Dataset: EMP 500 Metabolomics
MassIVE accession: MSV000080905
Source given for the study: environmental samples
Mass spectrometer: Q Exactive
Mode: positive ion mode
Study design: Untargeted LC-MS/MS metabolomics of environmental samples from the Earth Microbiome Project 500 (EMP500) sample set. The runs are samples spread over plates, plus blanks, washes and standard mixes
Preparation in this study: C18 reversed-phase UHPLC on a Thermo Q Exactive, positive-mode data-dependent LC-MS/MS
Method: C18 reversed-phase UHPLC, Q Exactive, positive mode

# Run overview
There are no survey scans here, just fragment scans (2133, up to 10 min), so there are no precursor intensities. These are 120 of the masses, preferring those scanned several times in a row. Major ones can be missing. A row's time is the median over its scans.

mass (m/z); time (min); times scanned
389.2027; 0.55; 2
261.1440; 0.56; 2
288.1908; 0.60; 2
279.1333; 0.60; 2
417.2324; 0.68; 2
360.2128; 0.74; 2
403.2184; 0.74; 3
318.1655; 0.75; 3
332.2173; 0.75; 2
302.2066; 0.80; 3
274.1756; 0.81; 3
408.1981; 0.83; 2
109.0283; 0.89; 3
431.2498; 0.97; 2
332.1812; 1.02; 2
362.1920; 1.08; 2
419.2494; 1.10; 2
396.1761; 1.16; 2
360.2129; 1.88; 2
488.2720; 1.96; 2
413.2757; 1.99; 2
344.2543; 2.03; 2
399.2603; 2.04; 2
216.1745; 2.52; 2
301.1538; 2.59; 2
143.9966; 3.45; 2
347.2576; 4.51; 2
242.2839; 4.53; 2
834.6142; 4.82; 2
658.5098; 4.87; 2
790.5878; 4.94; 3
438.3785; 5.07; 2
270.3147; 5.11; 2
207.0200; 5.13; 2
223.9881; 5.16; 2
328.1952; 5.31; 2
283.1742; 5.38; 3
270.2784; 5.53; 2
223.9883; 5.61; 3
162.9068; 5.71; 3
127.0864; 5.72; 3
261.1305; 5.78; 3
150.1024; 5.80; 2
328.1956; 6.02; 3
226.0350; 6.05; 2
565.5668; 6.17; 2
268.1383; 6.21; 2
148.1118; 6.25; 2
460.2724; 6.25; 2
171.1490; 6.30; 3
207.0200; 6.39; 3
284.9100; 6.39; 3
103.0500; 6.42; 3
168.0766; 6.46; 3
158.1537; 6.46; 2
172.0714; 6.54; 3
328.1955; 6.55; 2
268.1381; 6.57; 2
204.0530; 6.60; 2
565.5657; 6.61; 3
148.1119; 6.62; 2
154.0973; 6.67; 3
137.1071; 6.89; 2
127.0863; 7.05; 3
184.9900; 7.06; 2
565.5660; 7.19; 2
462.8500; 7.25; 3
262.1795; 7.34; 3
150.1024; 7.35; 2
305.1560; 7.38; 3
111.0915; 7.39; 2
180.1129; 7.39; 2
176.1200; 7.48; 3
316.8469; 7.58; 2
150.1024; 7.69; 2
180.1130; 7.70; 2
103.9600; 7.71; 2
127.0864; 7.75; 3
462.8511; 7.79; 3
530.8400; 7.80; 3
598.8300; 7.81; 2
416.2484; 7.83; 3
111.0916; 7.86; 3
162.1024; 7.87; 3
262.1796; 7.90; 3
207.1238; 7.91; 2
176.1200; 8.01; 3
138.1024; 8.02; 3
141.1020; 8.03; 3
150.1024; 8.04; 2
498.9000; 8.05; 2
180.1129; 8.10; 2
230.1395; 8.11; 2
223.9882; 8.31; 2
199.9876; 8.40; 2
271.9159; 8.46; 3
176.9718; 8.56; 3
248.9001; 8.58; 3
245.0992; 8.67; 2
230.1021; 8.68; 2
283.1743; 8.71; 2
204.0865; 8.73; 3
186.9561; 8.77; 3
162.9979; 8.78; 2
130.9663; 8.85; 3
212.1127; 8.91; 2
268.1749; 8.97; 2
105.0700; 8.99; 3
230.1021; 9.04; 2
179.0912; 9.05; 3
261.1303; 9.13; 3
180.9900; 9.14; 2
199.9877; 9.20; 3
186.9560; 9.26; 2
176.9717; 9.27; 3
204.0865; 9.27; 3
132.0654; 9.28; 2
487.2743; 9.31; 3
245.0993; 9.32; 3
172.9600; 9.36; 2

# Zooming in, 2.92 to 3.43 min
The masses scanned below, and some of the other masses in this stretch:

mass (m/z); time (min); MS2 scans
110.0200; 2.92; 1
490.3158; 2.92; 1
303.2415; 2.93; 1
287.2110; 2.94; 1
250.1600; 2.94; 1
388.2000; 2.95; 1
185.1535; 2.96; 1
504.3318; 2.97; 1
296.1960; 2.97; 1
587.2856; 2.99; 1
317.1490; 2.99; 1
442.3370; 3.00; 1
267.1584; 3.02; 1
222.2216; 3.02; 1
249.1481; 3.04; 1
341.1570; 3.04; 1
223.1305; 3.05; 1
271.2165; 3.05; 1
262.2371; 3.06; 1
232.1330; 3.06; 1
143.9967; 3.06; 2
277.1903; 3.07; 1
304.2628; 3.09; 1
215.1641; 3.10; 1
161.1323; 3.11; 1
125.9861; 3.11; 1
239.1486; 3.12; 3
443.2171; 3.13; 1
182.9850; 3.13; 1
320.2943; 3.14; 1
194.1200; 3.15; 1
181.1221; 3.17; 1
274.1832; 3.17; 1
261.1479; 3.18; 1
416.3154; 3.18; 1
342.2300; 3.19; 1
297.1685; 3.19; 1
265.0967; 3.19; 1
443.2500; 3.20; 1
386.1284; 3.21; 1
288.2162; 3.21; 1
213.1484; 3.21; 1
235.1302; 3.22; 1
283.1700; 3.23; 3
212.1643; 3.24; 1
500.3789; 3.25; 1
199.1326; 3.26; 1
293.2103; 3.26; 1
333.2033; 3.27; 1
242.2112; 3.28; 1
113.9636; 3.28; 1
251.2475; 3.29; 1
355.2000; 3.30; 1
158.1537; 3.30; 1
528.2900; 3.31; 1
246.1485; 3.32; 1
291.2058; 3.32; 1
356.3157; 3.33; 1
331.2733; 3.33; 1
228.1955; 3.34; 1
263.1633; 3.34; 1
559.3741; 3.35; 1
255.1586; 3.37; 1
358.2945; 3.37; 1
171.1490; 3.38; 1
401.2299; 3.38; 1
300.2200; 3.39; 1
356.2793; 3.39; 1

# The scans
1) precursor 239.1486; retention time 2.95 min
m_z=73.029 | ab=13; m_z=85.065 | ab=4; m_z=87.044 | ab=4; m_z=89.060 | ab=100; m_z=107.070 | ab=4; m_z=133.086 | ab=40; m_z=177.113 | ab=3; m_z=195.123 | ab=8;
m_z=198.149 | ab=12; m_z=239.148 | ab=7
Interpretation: [M+H]+ of C10H22O6, probably pentaethylene glycol, OCCOCCOCCOCCOCCO.
Annotated peaks: 239.148 = C10H23O6+ precursor; 195.123 = C8H19O5+; 133.086 = C6H13O3+ (*CCOCCOCCO); 107.070 = C4H11O3+ (*OCCOCCO); 89.060 = C4H9O2+ (*CCOCCO); 87.044 = C4H7O2+; 85.065 = C5H9O+; 73.029 = C3H5O2+
Candidates for C10H22O6 [M+H]+, with the chance of each: pentaethylene glycol, OCCOCCOCCOCCOCCO: 87%; not listed: 13%

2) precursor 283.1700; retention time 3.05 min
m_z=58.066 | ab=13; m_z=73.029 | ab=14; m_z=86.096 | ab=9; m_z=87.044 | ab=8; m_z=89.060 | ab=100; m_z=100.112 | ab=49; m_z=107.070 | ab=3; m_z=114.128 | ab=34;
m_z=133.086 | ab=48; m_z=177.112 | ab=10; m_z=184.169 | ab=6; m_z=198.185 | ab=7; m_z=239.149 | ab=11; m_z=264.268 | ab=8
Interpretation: By mass alone: 133.086 C6H13O3+, 114.128 C7H16N+, 100.112 C6H14N+, 89.060 C4H9O2+, 87.044 C4H7O2+, 86.096 C5H12N+, 73.029 C3H5O2+, 58.066 C3H8N+. Commonly read as 133.086 (polyethylene glycol unit), 89.060 (polyethylene glycol unit), though other structures fit. Formula: undetermined. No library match.

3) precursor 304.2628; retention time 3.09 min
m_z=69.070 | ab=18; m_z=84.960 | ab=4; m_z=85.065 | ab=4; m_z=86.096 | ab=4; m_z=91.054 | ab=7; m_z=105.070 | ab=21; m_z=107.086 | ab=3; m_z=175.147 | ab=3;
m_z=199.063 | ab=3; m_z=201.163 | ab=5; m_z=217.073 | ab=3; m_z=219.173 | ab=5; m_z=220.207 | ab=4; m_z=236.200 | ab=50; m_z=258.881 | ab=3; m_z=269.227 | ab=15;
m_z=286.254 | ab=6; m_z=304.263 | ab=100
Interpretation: The ion is C20H34NO+.
Annotated peaks: 304.263 = C20H34NO+ precursor; 286.254 = C20H32N+; 269.227 = C20H29+; 236.200 = C15H26NO+; 220.207 = C15H26N+; 219.173 = C15H23O+; 201.163 = C15H21+; 175.147 = C13H19+; 107.086 = C8H11+; 105.070 = C8H9+; 91.054 = C7H7+; 86.096 = C5H12N+; 85.065 = C5H9O+; 69.070 = C5H9+

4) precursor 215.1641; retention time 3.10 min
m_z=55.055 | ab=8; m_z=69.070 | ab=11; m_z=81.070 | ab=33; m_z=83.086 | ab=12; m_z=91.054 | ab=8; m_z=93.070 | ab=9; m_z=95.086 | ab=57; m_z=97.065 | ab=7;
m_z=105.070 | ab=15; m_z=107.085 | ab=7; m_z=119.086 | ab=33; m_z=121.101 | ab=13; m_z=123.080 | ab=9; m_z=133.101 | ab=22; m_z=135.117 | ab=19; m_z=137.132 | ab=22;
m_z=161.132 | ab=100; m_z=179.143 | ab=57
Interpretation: Likely formula C12H22O3 ([M+H]+, ion C12H23O3+).
Annotated peaks: 179.143 = C12H19O+; 161.132 = C12H17+; 137.132 = C10H17+; 135.117 = C10H15+; 133.101 = C10H13+; 121.101 = C9H13+; 119.086 = C9H11+; 107.085 = C8H11+; 105.070 = C8H9+; 97.065 = C6H9O+; 95.086 = C7H11+; 93.070 = C7H9+; 91.054 = C7H7+; 83.086 = C6H11+; 81.070 = C6H9+; 69.070 = C5H9+; 55.055 = C4H7+

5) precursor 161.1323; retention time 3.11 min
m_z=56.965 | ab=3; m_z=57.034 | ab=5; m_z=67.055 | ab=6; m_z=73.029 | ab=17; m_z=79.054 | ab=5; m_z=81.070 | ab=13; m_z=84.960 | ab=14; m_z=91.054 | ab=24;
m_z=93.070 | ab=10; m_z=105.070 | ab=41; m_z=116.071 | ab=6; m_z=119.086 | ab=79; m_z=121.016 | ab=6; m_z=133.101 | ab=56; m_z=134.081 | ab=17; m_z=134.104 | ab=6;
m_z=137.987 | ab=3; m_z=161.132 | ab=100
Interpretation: The ion is C12H17+. Possibly formed in the source.
Annotated peaks: 161.132 = C12H17+ precursor; 133.101 = C10H13+; 119.086 = C9H11+; 105.070 = C8H9+; 93.070 = C7H9+; 91.054 = C7H7+; 81.070 = C6H9+; 79.054 = C6H7+; 67.055 = C5H7+

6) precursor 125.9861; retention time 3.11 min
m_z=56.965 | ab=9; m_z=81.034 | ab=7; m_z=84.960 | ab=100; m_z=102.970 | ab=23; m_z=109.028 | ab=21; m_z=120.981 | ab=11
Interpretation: Reads as calcium adduct ion (CaC3H4NO2+).

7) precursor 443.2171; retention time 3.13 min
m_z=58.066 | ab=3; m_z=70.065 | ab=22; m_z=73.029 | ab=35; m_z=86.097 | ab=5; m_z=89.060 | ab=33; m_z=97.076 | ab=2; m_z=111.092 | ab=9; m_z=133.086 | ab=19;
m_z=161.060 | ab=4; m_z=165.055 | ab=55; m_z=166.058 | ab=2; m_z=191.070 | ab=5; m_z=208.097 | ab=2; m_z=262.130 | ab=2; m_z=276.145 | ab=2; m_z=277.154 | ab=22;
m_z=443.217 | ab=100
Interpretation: The ion is C24H31N2O6+. Class: Benzodioxoles.
Annotated peaks: 443.217 = C24H31N2O6+ precursor; 277.154 = C15H21N2O3+; 191.070 = C11H11O3+; 165.055 = C9H9O3+; 161.060 = C10H9O2+; 111.092 = C6H11N2+; 97.076 = C5H9N2+; 86.097 = C5H12N+; 73.029 = C3H5O2+; 70.065 = C4H8N+; 58.066 = C3H8N+

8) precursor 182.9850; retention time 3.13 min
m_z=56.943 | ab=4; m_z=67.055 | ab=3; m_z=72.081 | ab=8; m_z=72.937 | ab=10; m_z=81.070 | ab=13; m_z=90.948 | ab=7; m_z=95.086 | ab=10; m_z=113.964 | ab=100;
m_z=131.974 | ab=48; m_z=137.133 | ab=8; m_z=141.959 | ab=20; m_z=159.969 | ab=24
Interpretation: Likely inorganic or metal-containing ion.

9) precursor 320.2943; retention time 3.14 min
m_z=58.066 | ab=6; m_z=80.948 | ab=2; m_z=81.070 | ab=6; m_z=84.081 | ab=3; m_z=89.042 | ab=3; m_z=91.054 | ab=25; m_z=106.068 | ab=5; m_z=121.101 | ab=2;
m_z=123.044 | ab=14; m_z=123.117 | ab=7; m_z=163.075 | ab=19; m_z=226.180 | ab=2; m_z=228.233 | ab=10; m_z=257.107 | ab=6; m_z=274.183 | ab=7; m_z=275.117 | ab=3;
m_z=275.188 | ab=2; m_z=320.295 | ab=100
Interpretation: Tentative composition C21H38NO+.

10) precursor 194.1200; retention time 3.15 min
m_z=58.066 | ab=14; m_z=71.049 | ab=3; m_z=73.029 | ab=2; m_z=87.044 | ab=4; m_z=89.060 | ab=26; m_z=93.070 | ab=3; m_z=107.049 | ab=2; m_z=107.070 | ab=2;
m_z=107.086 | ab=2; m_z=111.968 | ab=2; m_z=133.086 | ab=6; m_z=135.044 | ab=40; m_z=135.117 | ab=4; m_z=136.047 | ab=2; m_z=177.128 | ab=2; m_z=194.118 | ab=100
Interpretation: Likely formula C11H15NO2 ([M+H]+, ion C11H16NO2+).
Annotated peaks: 194.118 = C11H16NO2+ precursor; 135.117 = C10H15+; 135.044 = C8H7O2+; 107.086 = C8H11+; 107.049 = C7H7O+; 93.070 = C7H9+; 87.044 = C4H7O2+; 73.029 = C3H5O2+; 71.049 = C4H7O+; 58.066 = C3H8N+
Candidates for C11H15NO2 [M+H]+, with the chance of each: Butyl 4-aminobenzoate, CCCCOC(=O)c1ccc(N)cc1: 20%; pentyl pyridine-4-carboxylate, CCCCCOC(=O)c1ccncc1: 4%; not listed: 76%

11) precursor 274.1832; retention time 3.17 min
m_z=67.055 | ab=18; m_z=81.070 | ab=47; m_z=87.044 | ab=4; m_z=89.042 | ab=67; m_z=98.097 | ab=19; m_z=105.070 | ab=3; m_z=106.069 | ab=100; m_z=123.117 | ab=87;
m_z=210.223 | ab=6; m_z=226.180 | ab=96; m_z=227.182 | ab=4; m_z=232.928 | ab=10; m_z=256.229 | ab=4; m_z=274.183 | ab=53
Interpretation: The ion is C14H28NO2S+.
Annotated peaks: 274.183 = C14H28NO2S+ precursor; 226.180 = C13H24NO2+; 210.223 = C14H28N+; 123.117 = C9H15+; 106.069 = C4H12NS+; 98.097 = C6H12N+; 89.042 = C4H9S+; 81.070 = C6H9+; 67.055 = C5H7+

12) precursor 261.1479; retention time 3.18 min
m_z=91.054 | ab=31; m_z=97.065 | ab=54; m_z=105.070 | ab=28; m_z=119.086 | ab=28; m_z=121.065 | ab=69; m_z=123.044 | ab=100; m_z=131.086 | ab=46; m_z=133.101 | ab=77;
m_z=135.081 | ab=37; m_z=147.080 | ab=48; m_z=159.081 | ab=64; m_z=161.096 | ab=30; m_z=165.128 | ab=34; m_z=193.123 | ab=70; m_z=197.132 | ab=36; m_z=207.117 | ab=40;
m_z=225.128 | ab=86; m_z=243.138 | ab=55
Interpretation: The ion is C16H21O3+.
Annotated peaks: 243.138 = C16H19O2+; 225.128 = C16H17O+; 207.117 = C16H15+; 197.132 = C15H17+; 193.123 = C12H17O2+; 165.128 = C11H17O+; 161.096 = C11H13O+; 159.081 = C11H11O+; 147.080 = C10H11O+; 135.081 = C9H11O+; 133.101 = C10H13+; 131.086 = C10H11+; 123.044 = C7H7O2+; 121.065 = C8H9O+; 119.086 = C9H11+; 105.070 = C8H9+; 97.065 = C6H9O+; 91.054 = C7H7+

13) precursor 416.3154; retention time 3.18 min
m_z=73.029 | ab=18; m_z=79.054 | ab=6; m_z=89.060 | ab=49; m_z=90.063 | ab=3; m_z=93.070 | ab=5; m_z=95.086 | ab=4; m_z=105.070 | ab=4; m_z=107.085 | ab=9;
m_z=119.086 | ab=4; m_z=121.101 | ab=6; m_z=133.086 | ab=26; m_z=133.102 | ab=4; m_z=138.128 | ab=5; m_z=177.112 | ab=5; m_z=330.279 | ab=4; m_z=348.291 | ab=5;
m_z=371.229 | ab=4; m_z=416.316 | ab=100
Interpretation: Tentative composition C26H42NO3+.
Annotated peaks: 416.316 = C26H42NO3+ precursor; 348.291 = C22H38NO2+; 330.279 = C22H36NO+; 138.128 = C9H16N+; 133.102 = C10H13+; 121.101 = C9H13+; 119.086 = C9H11+; 107.085 = C8H11+; 105.070 = C8H9+; 95.086 = C7H11+; 93.070 = C7H9+; 79.054 = C6H7+; 73.029 = C3H5O2+

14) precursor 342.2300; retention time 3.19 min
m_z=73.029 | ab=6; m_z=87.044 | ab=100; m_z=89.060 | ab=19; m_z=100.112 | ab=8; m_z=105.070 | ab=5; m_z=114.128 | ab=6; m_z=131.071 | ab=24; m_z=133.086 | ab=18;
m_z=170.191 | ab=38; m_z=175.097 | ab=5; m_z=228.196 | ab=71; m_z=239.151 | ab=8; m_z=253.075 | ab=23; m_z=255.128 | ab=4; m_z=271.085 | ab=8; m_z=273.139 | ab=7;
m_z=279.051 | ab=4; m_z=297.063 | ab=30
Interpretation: By mass alone: 170.191 C11H24N+, 133.086 C6H13O3+, 131.071 C6H11O3+, 114.128 C7H16N+, 100.112 C6H14N+, 89.060 C4H9O2+, 87.044 C4H7O2+, 73.029 C3H5O2+. Commonly read as 133.086 (polyethylene glycol unit), 89.060 (polyethylene glycol unit), though other structures fit. Formula: undetermined. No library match.

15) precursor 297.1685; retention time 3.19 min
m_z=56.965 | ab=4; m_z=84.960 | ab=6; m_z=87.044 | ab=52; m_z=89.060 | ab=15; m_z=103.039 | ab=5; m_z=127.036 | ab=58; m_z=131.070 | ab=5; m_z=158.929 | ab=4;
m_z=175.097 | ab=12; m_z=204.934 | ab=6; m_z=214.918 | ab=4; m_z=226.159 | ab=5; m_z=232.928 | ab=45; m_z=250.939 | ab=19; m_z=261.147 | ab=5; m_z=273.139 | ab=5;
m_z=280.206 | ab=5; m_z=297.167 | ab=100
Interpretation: By mass alone: 103.039 C4H7O3+, 89.060 C4H9O2+, 87.044 C4H7O2+. Commonly read as 89.060 (polyethylene glycol unit), though other structures fit. Formula: undetermined. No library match.

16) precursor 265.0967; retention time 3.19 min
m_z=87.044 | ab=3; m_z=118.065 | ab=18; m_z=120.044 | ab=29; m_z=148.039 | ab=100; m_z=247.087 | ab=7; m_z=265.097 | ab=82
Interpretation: Likely formula C16H12N2O2 ([M+H]+, ion C16H13N2O2+).
Annotated peaks: 265.097 = C16H13N2O2+ precursor; 247.087 = C16H11N2O+; 148.039 = C8H6NO2+; 120.044 = C7H6NO+; 118.065 = C8H8N+
Candidates for C16H12N2O2 [M+H]+, with the chance of each: O=C1Nc2ccccc2C(=O)N2c3ccccc3CC12: 45%; 2-hydroxy-2-(1H-indol-3-yl)-1H-indol-3-one, O=C1c2ccccc2NC1(O)c1c[nH]c2ccccc12: 4%; not listed: 51%

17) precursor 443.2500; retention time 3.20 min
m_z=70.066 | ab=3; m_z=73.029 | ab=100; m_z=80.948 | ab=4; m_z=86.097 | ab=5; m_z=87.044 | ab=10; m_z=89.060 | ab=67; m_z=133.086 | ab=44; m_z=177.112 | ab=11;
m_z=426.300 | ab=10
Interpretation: Likely formula C19H38O11 ([M+H]+, ion C19H39O11+).
Annotated peaks: 177.112 = C8H17O4+; 133.086 = C6H13O3+; 89.060 = C4H9O2+; 87.044 = C4H7O2+; 73.029 = C3H5O2+
Candidates for C19H38O11 [M+H]+, with the chance of each: O=COCCOCCOCCOCCOCCOCCOCCOCCOCCO (in silico): 17%; O=C(O)CCOCCOCCOCCOCCOCCOCCOCCOCCO: 5%; not listed: 78%

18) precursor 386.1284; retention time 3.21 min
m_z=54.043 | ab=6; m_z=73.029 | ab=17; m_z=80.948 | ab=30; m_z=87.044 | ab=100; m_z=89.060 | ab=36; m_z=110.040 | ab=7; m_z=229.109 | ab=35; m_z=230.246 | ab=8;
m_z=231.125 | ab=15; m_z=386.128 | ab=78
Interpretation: Likely formula C18H19N5O3S ([M+H]+, ion C18H20N5O3S+). A better scan would help confirm this.
Annotated peaks: 386.128 = C18H20N5O3S+ precursor; 231.125 = C12H15N4O+; 229.109 = C12H13N4O+; 87.044 = C4H7O2+; 73.029 = C3H5O2+
Candidates for C18H19N5O3S [M+H]+, with the chance of each: Nc1ccc(S(=O)(=O)Nc2nc3ccccc3nc2N2CCOCC2)cc1: 22%; not listed: 78%

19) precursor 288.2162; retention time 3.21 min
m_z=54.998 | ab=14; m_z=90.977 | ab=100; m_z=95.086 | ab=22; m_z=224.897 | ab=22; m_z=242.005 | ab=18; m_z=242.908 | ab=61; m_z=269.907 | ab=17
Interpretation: The ion is C15H30NO4+. A better scan would help confirm this. Some main peaks are unassigned, so the spectrum may be mixed.

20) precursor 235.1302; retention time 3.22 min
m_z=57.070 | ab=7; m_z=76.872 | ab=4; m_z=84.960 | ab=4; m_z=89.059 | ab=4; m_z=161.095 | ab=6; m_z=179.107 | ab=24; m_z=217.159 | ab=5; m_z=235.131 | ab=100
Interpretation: By mass alone: 89.059 C4H9O2+, 57.070 C4H9+. Commonly read as 89.059 (polyethylene glycol unit), though other structures fit. Formula: undetermined. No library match.

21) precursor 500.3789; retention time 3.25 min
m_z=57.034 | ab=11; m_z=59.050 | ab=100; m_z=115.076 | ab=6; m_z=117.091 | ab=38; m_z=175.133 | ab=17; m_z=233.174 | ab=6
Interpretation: [M+NH4]+ of C24H50O9, probably PPG (8), CC(O)COC(C)COC(C)COC(C)COC(C)COC(C)COC(C)COC(C)CO.
Annotated peaks: 233.174 = C12H25O4+; 175.133 = C9H19O3+; 117.091 = C6H13O2+; 115.076 = C6H11O2+; 59.050 = C3H7O+; 57.034 = C3H5O+
Candidates for C24H50O9 [M+NH4]+, with the chance of each: PPG (8), CC(O)COC(C)COC(C)COC(C)COC(C)COC(C)COC(C)COC(C)CO: 72%; CC(O)COC(C)COC(C)COC(C)COCC(C)OCC(C)OCC(C)OCC(C)O: 6%; not listed: 22%

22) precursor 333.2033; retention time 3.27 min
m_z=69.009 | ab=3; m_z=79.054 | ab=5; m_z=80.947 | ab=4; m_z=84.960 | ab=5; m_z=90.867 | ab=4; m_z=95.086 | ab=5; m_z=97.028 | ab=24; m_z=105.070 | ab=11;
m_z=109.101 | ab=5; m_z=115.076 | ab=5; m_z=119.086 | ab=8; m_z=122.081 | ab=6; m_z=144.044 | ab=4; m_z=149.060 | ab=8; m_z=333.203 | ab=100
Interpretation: By mass alone: 122.081 C4H12NO3+, 119.086 C9H11+, 115.076 C6H11O2+, 109.101 C8H13+, 105.070 C8H9+, 97.028 C5H5O2+, 95.086 C7H11+, 79.054 C6H7+. Formula: undetermined. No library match.

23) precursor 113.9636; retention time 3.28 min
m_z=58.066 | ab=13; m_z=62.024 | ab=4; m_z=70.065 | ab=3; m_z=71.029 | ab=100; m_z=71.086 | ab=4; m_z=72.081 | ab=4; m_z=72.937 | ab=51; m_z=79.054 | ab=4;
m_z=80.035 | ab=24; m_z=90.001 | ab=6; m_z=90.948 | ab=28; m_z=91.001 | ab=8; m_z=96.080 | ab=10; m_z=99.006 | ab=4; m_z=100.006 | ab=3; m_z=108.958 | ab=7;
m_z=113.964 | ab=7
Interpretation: Formula: undetermined. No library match.

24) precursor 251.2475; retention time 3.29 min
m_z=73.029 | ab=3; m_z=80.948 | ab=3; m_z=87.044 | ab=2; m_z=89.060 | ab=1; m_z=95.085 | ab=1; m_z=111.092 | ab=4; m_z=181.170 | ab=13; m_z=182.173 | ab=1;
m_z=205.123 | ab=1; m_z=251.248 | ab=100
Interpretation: Tentative composition C16H31N2+. Another ion of the same compound would help confirm this.
Annotated peaks: 251.248 = C16H31N2+ precursor; 181.170 = C11H21N2+; 111.092 = C6H11N2+; 95.085 = C7H11+

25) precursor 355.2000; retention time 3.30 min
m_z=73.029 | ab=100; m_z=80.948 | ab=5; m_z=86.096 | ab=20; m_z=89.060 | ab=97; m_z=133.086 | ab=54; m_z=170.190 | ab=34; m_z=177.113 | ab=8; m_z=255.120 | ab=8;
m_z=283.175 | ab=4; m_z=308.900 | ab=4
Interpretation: By mass alone: 170.190 C11H24N+, 133.086 C6H13O3+, 89.060 C4H9O2+, 86.096 C5H12N+, 73.029 C3H5O2+. Commonly read as 133.086 (polyethylene glycol unit), 89.060 (polyethylene glycol unit), 86.096 (leucine or isoleucine immonium), though other structures fit. Formula: undetermined. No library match.

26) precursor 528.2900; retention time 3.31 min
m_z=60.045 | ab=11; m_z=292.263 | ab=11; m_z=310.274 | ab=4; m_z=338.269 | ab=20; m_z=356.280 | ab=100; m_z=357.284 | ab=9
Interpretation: By mass alone: 60.045 C2H6NO+. Formula candidates: C27H47NO5PS+ 0.09. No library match.

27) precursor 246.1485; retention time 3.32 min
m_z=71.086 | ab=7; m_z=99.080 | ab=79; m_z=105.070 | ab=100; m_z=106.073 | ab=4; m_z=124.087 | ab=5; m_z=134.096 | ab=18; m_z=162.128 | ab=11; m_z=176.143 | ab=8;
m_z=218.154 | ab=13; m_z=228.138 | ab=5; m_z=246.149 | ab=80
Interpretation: The ion is C15H20NO2+.
Annotated peaks: 246.149 = C15H20NO2+ precursor; 228.138 = C15H18NO+; 218.154 = C14H20NO+; 176.143 = C12H18N+; 162.128 = C11H16N+; 134.096 = C9H12N+; 105.070 = C8H9+; 99.080 = C6H11O+; 71.086 = C5H11+

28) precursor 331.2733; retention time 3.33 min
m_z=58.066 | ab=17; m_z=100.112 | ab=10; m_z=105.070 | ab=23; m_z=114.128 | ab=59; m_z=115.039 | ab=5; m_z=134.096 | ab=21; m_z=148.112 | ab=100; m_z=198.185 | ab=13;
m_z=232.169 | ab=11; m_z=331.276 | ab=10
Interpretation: Likely formula C21H34N2O ([M+H]+, ion C21H35N2O+).
Annotated peaks: 331.276 = C21H35N2O+ precursor; 232.169 = C15H22NO+; 198.185 = C12H24NO+; 148.112 = C10H14N+; 134.096 = C9H12N+; 114.128 = C7H16N+; 105.070 = C8H9+; 100.112 = C6H14N+; 58.066 = C3H8N+
Candidates for C21H34N2O [M+H]+, with the chance of each: CCN1CC(C)(C)OC2(CCCN(CCc3ccccc3)CC2)C1: 17%; CC(C)N1CC(C)(C)OC2(CCN(CCc3ccccc3)CC2)C1: 3%; not listed: 80%

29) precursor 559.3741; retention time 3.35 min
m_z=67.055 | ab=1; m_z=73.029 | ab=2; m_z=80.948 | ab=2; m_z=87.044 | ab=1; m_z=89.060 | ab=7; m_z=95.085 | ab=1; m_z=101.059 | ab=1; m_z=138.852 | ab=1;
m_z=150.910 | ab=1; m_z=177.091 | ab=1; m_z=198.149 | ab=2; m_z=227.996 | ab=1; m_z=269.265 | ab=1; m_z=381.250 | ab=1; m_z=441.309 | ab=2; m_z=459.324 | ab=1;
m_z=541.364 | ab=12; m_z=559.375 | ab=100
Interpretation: Formula only (level 4): C32H50N2O6, [M+H]+.
Annotated peaks: 559.375 = C32H51N2O6+ precursor; 541.364 = C32H49N2O5+; 459.324 = C27H43N2O4+; 441.309 = C24H43NO6+•; 381.250 = C21H35NO5+•; 198.149 = C11H20NO2+; 177.091 = C11H13O2+; 101.059 = C5H9O2+; 95.085 = C7H11+; 87.044 = C4H7O2+; 73.029 = C3H5O2+; 67.055 = C5H7+

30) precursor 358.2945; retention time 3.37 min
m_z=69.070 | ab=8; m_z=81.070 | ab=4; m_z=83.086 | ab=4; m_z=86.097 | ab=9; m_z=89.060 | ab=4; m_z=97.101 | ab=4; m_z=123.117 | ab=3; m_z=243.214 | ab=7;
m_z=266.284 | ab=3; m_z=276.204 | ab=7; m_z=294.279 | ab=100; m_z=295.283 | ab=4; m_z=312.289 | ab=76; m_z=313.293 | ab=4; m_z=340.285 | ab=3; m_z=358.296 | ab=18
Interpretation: The ion is C20H40NO4+.
Annotated peaks: 358.296 = C20H40NO4+ precursor; 312.289 = C19H38NO2+; 294.279 = C19H36NO+; 97.101 = C7H13+; 86.097 = C5H12N+; 83.086 = C6H11+; 69.070 = C5H9+

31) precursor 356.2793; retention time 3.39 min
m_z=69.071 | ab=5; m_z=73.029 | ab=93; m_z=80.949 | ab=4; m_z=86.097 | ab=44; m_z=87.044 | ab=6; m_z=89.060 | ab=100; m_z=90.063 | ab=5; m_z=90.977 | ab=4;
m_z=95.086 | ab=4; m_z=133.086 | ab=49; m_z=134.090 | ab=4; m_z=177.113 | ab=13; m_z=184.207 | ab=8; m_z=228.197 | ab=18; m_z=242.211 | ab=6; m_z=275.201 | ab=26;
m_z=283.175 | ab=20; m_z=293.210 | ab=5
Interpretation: The ion is C20H38NO4+.
Annotated peaks: 293.210 = C18H29O3+; 275.201 = C18H27O2+; 242.211 = C14H28NO2+; 228.197 = C13H26NO2+; 87.044 = C4H7O2+; 73.029 = C3H5O2+; 69.071 = C5H9+

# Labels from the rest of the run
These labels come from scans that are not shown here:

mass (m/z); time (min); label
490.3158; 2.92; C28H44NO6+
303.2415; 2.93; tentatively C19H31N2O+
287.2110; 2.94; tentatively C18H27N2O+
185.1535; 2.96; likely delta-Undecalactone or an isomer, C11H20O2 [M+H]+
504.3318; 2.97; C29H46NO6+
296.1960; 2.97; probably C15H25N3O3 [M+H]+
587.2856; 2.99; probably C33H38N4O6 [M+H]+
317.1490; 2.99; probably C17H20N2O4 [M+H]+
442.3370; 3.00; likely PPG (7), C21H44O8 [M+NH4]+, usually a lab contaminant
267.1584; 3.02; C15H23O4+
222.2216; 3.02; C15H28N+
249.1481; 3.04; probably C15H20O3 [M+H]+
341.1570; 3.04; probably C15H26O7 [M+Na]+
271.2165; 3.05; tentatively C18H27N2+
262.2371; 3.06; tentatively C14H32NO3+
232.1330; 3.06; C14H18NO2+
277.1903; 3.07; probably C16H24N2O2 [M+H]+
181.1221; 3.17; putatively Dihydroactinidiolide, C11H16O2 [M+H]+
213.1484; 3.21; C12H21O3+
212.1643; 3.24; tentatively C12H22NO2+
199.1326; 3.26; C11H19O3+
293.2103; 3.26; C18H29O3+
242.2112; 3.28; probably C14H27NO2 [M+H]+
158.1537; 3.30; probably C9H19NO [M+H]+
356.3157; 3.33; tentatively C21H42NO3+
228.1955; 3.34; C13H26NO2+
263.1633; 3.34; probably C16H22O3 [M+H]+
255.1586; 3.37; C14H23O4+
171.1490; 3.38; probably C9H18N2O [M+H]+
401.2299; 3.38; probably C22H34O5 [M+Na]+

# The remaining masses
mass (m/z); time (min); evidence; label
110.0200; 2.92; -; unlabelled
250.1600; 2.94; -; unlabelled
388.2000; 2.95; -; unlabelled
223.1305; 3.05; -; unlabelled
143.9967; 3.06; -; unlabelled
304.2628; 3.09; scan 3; C20H34NO+
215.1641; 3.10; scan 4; probably C12H22O3 [M+H]+
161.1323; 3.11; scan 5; C12H17+
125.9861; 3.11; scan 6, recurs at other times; probably a calcium adduct ion (perhaps background, or a peak's tail)
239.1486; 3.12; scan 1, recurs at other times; likely pentaethylene glycol, C10H22O6 [M+H]+, usually a lab contaminant (perhaps background, or a peak's tail)
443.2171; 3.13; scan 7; C24H31N2O6+
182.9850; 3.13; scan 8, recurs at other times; probably an inorganic or metal-containing ion (perhaps background, or a peak's tail)
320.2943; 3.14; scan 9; tentatively C21H38NO+
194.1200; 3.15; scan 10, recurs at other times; probably C11H15NO2 [M+H]+ (perhaps background, or a peak's tail)
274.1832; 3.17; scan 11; C14H28NO2S+
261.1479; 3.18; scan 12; C16H21O3+
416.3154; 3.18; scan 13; tentatively C26H42NO3+
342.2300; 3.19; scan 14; unlabelled
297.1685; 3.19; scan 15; unlabelled
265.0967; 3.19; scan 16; probably C16H12N2O2 [M+H]+
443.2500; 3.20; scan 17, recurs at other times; probably C19H38O11 [M+H]+ (perhaps background, or a peak's tail)
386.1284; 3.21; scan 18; probably C18H19N5O3S [M+H]+
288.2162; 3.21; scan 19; probably C15H30NO4+ (the spectrum may be mixed)
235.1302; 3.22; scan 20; unlabelled
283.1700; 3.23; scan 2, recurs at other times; unlabelled (perhaps background, or a peak's tail)
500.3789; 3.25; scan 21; likely PPG (8), C24H50O9 [M+NH4]+, usually a lab contaminant
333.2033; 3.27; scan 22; unlabelled
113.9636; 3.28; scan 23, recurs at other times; unlabelled (perhaps background, or a peak's tail)
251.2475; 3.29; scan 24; tentatively C16H31N2+
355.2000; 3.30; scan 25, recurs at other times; unlabelled (perhaps background, or a peak's tail)
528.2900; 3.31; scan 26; unlabelled
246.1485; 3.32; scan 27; C15H20NO2+
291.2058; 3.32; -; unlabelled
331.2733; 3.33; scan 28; probably C21H34N2O [M+H]+
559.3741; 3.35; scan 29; probably C32H50N2O6 [M+H]+
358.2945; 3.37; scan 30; C20H40NO4+
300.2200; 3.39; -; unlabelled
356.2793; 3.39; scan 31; C20H38NO4+